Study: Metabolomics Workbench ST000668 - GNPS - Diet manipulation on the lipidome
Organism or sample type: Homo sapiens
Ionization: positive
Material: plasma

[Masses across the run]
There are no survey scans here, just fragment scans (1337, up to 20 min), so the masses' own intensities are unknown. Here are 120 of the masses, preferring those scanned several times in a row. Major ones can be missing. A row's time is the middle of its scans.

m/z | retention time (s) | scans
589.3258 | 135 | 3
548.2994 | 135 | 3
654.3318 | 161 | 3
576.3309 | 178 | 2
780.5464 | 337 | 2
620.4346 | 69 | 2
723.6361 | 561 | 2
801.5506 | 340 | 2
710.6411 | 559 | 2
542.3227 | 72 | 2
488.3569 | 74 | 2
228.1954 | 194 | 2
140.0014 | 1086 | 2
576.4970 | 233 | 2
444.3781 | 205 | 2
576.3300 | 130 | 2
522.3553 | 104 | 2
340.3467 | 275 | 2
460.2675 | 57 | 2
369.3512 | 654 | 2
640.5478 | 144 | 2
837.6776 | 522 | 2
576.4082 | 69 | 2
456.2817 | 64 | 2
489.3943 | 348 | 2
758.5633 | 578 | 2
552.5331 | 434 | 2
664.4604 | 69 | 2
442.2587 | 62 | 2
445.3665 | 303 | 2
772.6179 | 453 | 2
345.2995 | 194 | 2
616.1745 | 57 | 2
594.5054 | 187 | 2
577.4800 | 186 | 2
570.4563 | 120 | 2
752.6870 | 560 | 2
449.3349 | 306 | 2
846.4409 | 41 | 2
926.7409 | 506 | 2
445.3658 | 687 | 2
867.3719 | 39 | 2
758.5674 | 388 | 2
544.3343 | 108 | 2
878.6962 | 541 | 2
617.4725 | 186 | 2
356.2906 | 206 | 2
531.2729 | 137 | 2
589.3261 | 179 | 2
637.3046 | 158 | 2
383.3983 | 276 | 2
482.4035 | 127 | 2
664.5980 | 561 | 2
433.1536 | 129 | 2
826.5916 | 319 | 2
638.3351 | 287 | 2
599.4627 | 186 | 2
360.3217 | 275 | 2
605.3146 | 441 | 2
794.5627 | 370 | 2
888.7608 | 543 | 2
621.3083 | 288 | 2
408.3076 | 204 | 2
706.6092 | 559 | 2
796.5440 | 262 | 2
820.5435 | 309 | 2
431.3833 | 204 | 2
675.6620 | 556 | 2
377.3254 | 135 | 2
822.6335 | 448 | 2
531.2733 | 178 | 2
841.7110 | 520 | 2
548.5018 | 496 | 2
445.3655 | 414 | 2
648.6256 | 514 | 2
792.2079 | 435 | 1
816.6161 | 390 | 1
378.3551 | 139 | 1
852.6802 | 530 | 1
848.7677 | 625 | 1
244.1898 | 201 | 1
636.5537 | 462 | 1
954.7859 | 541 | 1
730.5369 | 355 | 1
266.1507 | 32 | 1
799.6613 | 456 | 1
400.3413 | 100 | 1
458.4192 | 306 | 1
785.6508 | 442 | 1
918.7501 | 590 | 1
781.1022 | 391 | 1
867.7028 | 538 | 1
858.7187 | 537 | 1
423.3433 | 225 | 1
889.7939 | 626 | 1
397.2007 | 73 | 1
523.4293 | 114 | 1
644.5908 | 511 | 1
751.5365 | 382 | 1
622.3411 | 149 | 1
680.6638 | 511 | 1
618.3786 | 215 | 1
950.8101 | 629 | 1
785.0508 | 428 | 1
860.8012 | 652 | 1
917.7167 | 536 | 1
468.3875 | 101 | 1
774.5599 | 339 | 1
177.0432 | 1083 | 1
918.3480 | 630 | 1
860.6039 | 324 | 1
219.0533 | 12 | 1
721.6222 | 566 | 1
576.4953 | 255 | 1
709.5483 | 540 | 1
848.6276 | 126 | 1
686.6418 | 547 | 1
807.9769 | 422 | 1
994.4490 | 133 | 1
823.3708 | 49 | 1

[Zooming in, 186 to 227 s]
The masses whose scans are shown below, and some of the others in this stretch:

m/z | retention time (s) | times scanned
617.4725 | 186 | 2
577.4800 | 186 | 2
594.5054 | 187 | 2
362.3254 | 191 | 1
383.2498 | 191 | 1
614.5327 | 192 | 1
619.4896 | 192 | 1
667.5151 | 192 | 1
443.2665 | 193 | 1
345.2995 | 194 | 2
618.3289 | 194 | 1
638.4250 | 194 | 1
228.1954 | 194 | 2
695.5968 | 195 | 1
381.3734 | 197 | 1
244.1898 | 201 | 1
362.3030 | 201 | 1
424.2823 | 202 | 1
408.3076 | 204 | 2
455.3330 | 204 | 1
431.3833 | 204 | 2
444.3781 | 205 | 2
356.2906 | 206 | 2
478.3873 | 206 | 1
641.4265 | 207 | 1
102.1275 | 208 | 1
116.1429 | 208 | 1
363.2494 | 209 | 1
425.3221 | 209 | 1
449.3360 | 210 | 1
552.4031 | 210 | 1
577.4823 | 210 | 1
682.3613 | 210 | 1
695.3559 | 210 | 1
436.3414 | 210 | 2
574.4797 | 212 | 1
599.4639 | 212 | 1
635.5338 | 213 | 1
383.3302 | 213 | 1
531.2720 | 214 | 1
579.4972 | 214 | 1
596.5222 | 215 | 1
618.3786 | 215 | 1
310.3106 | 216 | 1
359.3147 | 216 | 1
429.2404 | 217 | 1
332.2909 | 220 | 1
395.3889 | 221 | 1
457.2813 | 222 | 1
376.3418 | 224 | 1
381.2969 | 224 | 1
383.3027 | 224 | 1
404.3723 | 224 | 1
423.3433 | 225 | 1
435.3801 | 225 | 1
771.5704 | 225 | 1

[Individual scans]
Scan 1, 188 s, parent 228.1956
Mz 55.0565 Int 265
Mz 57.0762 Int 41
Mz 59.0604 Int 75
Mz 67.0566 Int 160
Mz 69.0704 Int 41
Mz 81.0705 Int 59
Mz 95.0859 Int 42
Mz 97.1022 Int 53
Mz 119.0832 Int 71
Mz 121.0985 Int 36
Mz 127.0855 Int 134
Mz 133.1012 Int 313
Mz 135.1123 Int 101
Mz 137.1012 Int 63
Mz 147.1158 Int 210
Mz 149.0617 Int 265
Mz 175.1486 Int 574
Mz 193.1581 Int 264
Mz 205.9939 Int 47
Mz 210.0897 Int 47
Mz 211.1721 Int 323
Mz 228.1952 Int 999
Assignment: Composition C13H26NO2+; not identified further.

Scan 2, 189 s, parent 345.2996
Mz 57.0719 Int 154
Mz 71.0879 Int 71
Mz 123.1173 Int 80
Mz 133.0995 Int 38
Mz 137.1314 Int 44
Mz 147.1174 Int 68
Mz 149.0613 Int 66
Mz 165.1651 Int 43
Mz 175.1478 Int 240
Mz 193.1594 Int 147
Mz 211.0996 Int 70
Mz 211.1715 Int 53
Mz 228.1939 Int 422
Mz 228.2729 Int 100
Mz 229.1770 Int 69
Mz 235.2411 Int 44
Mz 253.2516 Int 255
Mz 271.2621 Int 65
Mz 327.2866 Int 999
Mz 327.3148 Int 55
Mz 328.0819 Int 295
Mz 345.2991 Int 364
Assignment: Best ion formula, uncertain: C20H41O4+.

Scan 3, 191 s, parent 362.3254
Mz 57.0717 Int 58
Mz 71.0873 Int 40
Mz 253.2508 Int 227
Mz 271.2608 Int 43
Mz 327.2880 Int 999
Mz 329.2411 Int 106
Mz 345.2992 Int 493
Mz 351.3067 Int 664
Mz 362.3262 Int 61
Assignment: Likely the lipid MG 17:0 (C20H40O4, [M+NH4]+). (p = 0.80).
Annotated peaks: 327.2880 = C20H39O3+; 345.2992 = C20H41O4+; 362.3262 = C20H44NO4+ (precursor)

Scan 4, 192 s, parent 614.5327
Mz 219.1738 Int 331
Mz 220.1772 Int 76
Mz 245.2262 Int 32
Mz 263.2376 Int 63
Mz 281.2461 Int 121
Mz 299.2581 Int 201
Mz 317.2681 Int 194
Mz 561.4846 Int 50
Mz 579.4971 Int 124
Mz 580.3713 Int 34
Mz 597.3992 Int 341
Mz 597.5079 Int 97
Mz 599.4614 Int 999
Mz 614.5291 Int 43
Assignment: Best ion formula, uncertain: C36H72NO6+. Some main peaks are unassigned, so the spectrum may be mixed.

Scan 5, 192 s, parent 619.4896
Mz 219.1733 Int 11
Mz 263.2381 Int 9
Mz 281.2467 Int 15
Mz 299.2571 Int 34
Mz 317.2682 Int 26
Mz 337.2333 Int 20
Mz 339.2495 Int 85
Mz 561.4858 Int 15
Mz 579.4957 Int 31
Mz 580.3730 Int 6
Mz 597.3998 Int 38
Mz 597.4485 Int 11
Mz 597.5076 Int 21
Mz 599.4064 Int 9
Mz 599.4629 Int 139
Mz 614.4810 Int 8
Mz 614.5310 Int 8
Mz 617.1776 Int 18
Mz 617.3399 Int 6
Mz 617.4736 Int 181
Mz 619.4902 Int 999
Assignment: Candidate ion formulas, none certain: C36H68NaO6+ 0.09.

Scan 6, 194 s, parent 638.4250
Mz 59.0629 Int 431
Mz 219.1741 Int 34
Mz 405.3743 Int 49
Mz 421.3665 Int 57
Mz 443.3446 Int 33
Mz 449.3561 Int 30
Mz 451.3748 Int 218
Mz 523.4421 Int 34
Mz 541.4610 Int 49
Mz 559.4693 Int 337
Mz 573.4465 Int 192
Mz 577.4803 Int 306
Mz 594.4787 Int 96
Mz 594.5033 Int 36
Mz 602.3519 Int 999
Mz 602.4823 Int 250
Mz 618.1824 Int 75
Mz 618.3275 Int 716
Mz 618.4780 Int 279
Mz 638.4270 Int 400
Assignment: Best ion formula, uncertain: C36H56N5O5+. This ion alone may not settle the call. Some main peaks are unassigned, so the spectrum may be mixed.

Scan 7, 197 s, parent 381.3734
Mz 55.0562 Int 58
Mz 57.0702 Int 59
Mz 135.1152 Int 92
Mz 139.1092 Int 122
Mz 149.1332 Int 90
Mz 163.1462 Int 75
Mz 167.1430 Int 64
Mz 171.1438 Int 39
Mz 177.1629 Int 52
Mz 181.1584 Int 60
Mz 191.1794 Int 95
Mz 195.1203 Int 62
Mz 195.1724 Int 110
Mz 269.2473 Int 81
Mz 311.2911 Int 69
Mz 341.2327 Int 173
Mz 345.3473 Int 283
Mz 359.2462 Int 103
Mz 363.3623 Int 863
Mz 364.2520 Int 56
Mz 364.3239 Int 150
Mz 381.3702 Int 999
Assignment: Precursor loses H2O to 363.3623. Fragments with one fitting formula: 149.1332 C11H17+, 57.0702 C4H9+.

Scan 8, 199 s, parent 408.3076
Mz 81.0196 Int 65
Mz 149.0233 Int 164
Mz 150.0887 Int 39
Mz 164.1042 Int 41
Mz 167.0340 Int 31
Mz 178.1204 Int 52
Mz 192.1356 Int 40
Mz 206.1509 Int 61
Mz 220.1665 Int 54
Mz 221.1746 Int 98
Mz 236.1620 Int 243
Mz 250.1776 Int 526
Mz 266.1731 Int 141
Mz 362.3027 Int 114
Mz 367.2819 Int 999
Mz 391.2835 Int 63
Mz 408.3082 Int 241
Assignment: Best ion formula, uncertain: C24H42NO4+. This scan alone may not settle the call. (p = 0.66).
Candidates for C24H38O4 [M+NH4]+, with the chance of each: Bis(2-ethylhexyl) terephthalate, CCCCC(CC)COC(=O)c1ccc(C(=O)OCC(CC)CCCC)cc1 0.26; bis(2-ethylhexyl) benzene-1,3-dicarboxylate, CCCCC(CC)COC(=O)c1cccc(C(=O)OCC(CC)CCCC)c1 0.06; dioctyl benzene-1,4-dicarboxylate, CCCCCCCCOC(=O)c1ccc(C(=O)OCCCCCCCC)cc1 0.04; bis(6-methylheptyl) benzene-1,3-dicarboxylate, CC(C)CCCCCOC(=O)c1cccc(C(=O)OCCCCCC(C)C)c1 0.03; not listed 0.61
Annotated peaks: 149.0233 = C8H5O3+; 221.1746 = C11H25O4+; 367.2819 = C22H39O4+; 391.2835 = C24H39O4+; 408.3082 = C24H42NO4+ (precursor)

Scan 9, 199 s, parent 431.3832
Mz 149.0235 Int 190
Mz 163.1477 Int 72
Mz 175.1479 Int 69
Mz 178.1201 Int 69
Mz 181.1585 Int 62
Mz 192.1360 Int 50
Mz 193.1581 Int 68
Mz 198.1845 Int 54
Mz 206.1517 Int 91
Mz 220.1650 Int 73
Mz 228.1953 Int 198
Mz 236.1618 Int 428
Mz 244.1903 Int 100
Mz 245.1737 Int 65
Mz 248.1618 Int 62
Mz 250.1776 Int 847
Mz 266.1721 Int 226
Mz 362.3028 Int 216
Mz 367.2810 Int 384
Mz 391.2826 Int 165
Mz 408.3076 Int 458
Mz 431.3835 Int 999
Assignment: Fragments with one fitting formula: 163.1477 C12H19+.

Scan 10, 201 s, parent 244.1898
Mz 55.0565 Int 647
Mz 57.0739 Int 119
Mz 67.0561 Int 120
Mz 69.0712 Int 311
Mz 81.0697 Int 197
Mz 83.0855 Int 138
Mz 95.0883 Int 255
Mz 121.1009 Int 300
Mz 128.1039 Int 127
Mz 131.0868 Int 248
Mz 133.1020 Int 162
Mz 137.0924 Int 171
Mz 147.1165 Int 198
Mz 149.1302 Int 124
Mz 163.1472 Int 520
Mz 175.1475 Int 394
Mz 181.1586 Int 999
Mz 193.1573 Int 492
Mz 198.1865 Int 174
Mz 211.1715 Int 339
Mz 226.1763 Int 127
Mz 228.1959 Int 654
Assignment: Fragments with one fitting formula: 83.0855 C6H11+, 81.0697 C6H9+.

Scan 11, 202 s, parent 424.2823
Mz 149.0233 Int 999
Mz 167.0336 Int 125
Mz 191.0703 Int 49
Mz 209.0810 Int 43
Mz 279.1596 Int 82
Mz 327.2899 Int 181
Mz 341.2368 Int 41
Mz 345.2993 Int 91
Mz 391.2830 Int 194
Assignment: Candidate ion formulas, none certain: C20H43NO6P+ 0.15.

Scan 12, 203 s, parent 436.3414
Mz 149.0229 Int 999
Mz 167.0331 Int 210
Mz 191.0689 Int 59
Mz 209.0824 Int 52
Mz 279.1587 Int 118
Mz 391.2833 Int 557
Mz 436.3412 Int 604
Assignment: Likely formula C26H42O4 ([M+NH4]+, ion C26H46NO4+). (p = 0.94). Class: Benzene and substituted derivatives.
Annotated peaks: 149.0229 = C8H5O3+; 167.0331 = C8H7O4+; 279.1587 = C16H23O4+; 391.2833 = C24H39O4+; 436.3412 = C26H46NO4+ (precursor)

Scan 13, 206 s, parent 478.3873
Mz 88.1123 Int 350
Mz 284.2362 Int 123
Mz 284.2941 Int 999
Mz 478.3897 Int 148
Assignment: Best ion formula, uncertain: C29H52NO4+. (p = 0.59).
Annotated peaks: 88.1123 = C5H14N+; 284.2941 = C18H38NO+; 478.3897 = C29H52NO4+ (precursor)

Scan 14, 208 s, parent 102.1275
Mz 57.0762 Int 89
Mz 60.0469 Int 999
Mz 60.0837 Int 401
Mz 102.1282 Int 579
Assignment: Best ion formula, uncertain: C6H16N+. Some main peaks are unassigned, so the spectrum may be mixed.

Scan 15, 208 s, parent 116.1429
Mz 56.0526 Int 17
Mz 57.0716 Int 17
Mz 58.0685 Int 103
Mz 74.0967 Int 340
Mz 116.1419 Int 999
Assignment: Likely formula C7H17N ([M+H]+, ion C7H18N+). (p = 0.96). Class: Organonitrogen compounds.
Annotated peaks: 74.0967 = C4H12N+; 116.1419 = C7H18N+ (precursor)

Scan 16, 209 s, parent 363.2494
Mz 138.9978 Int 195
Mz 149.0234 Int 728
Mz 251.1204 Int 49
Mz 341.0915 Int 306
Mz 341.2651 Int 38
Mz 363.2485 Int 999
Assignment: Best ion formula, uncertain: C20H36NaO4+.

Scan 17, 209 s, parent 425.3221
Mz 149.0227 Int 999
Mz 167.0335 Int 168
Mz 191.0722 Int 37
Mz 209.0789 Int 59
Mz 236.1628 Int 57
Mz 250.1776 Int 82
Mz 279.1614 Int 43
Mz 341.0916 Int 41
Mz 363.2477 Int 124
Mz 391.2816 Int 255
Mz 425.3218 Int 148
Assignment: Best ion formula, uncertain: C23H46NaO5+. This ion alone may not settle the call.

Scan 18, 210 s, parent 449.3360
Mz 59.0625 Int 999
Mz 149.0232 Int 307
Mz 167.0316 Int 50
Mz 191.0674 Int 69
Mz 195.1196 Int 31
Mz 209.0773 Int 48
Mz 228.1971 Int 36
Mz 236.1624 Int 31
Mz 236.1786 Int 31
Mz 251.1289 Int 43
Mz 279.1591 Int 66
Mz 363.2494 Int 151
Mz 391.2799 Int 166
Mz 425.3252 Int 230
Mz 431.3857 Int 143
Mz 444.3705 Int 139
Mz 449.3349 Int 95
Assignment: Composition C26H45N2O4+; not identified further. This ion alone may not settle the call. Some main peaks are unassigned, so the spectrum may be mixed.

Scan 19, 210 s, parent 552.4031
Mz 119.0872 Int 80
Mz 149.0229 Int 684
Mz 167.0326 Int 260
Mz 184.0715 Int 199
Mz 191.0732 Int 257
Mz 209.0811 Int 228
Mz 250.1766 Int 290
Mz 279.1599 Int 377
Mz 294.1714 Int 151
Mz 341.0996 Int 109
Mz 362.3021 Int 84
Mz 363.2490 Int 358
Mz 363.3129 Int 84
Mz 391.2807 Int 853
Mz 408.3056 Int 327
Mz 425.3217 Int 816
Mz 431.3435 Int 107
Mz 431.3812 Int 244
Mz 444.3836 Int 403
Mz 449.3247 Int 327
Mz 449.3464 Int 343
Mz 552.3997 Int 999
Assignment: Best ion formula, uncertain: C28H59NO7P+. This scan alone may not settle the call.

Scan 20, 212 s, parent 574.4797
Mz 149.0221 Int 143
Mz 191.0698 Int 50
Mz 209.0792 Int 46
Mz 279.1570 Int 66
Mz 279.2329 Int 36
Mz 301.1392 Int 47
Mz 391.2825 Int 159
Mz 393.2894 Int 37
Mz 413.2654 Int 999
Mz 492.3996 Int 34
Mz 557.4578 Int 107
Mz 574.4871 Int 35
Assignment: Best ion formula, uncertain: C36H64NO4+. This scan alone may not settle the call. Some main peaks are unassigned, so the spectrum may be mixed.

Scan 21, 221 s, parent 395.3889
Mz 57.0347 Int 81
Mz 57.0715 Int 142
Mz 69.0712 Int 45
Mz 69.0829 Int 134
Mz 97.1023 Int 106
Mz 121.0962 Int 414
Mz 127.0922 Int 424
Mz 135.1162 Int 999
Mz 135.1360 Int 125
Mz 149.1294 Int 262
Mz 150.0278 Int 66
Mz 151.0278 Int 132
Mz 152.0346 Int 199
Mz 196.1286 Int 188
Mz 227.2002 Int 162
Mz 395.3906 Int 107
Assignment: Fragments with one fitting formula: 135.1162 C10H15+, 121.0962 C4H13N2O2+.

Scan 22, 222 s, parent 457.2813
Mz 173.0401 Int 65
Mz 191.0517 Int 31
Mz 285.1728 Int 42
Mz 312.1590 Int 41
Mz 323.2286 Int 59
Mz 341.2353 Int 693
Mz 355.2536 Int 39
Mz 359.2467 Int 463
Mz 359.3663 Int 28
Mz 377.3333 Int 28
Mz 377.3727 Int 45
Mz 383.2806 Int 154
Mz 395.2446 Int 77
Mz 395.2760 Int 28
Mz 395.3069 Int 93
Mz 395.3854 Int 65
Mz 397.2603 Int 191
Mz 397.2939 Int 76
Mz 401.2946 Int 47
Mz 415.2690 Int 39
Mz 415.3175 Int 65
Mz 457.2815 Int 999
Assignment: Precursor loses C2H4O2 to 397.2603, C2H2O3 to 383.2806.

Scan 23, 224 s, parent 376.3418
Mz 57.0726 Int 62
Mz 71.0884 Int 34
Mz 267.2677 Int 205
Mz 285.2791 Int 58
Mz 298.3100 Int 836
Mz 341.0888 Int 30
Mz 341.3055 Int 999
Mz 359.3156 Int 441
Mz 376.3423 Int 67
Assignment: Composition C21H46NO4+; not identified further. (p = 1.00).
Annotated peaks: 267.2677 = C18H35O+; 285.2791 = C18H37O2+; 298.3100 = C19H40NO+; 341.3055 = C21H41O3+; 359.3156 = C21H43O4+; 376.3423 = C21H46NO4+ (precursor)

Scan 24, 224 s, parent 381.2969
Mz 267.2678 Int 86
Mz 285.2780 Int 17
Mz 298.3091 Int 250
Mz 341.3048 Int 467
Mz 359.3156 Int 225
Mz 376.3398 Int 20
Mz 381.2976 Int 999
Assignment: Tentatively the lipid MG 18:0 (C21H42O4, [M+Na]+). This ion alone may not settle the call. (p = 0.70).
Annotated peaks: 267.2678 = C18H35O+; 341.3048 = C21H41O3+; 381.2976 = C21H42NaO4+ (precursor)

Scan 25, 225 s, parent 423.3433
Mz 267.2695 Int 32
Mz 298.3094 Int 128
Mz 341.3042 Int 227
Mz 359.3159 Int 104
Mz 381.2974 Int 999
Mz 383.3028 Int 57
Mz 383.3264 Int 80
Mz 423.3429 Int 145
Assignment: Best ion formula, uncertain: C24H48NaO4+. (p = 0.63).
Annotated peaks: 341.3042 = C21H41O3+; 359.3159 = C21H43O4+; 381.2974 = C21H42NaO4+; 423.3429 = C24H48NaO4+ (precursor)

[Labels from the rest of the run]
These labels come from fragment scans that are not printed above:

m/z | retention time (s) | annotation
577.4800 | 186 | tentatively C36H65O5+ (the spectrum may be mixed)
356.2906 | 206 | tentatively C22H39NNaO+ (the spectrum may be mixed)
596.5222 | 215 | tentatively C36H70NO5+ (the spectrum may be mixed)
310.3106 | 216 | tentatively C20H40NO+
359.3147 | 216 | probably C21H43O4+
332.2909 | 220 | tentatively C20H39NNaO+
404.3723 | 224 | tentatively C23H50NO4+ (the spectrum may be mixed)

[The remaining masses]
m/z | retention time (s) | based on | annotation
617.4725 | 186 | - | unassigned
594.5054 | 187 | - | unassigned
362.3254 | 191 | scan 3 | likely MG 17:0, C20H40O4 [M+NH4]+
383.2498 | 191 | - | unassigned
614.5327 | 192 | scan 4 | tentatively C36H72NO6+ (the spectrum may be mixed)
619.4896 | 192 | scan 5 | unassigned
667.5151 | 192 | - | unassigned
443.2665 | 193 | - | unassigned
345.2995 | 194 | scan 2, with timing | probably [M+H]+ of the molecule that gives 362.3254 (likely MG 17:0)
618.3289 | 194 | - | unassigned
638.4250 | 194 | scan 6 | tentatively C36H56N5O5+ (the spectrum may be mixed)
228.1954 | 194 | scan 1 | probably C13H26NO2+
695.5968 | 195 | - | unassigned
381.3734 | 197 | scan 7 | unassigned
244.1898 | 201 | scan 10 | unassigned
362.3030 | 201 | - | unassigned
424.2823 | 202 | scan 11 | unassigned
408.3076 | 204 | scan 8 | tentatively C24H42NO4+
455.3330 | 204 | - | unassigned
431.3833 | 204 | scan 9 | unassigned
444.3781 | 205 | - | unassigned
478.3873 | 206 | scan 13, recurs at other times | tentatively C29H52NO4+ (perhaps background, or a peak's tail)
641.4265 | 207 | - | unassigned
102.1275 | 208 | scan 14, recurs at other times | tentatively C6H16N+ (the spectrum may be mixed) (perhaps background, or a peak's tail)
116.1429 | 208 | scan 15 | probably C7H17N [M+H]+
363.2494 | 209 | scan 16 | tentatively C20H36NaO4+
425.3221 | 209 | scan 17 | tentatively C23H46NaO5+
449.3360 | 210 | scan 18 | probably C26H45N2O4+ (the spectrum may be mixed)
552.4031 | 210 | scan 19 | tentatively C28H59NO7P+
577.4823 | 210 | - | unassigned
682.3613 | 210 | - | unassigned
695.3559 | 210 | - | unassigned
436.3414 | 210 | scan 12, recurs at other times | probably C26H42O4 [M+NH4]+ (perhaps background, or a peak's tail)
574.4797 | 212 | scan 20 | tentatively C36H64NO4+ (the spectrum may be mixed)
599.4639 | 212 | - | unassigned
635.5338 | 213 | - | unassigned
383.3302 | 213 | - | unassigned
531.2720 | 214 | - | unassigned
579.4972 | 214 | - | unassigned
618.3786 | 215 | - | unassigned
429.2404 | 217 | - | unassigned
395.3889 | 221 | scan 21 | unassigned
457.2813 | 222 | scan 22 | unassigned
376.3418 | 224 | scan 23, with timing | probably [M+NH4]+ of the molecule that gives 381.2969 (tentatively MG 18:0)
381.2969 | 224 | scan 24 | tentatively MG 18:0, C21H42O4 [M+Na]+
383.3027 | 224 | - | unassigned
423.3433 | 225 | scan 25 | tentatively C24H48NaO4+
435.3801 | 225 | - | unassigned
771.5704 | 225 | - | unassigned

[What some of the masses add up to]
- At 191 s, 2 masses probably come from one molecule, likely MG 17:0 (C20H40O4): 362.3254 [M+NH4]+ and 345.2995 [M+H]+.
- At 224 s, 2 masses probably come from one molecule, tentatively MG 18:0 (C21H42O4): 381.2969 [M+Na]+ and 376.3418 [M+NH4]+.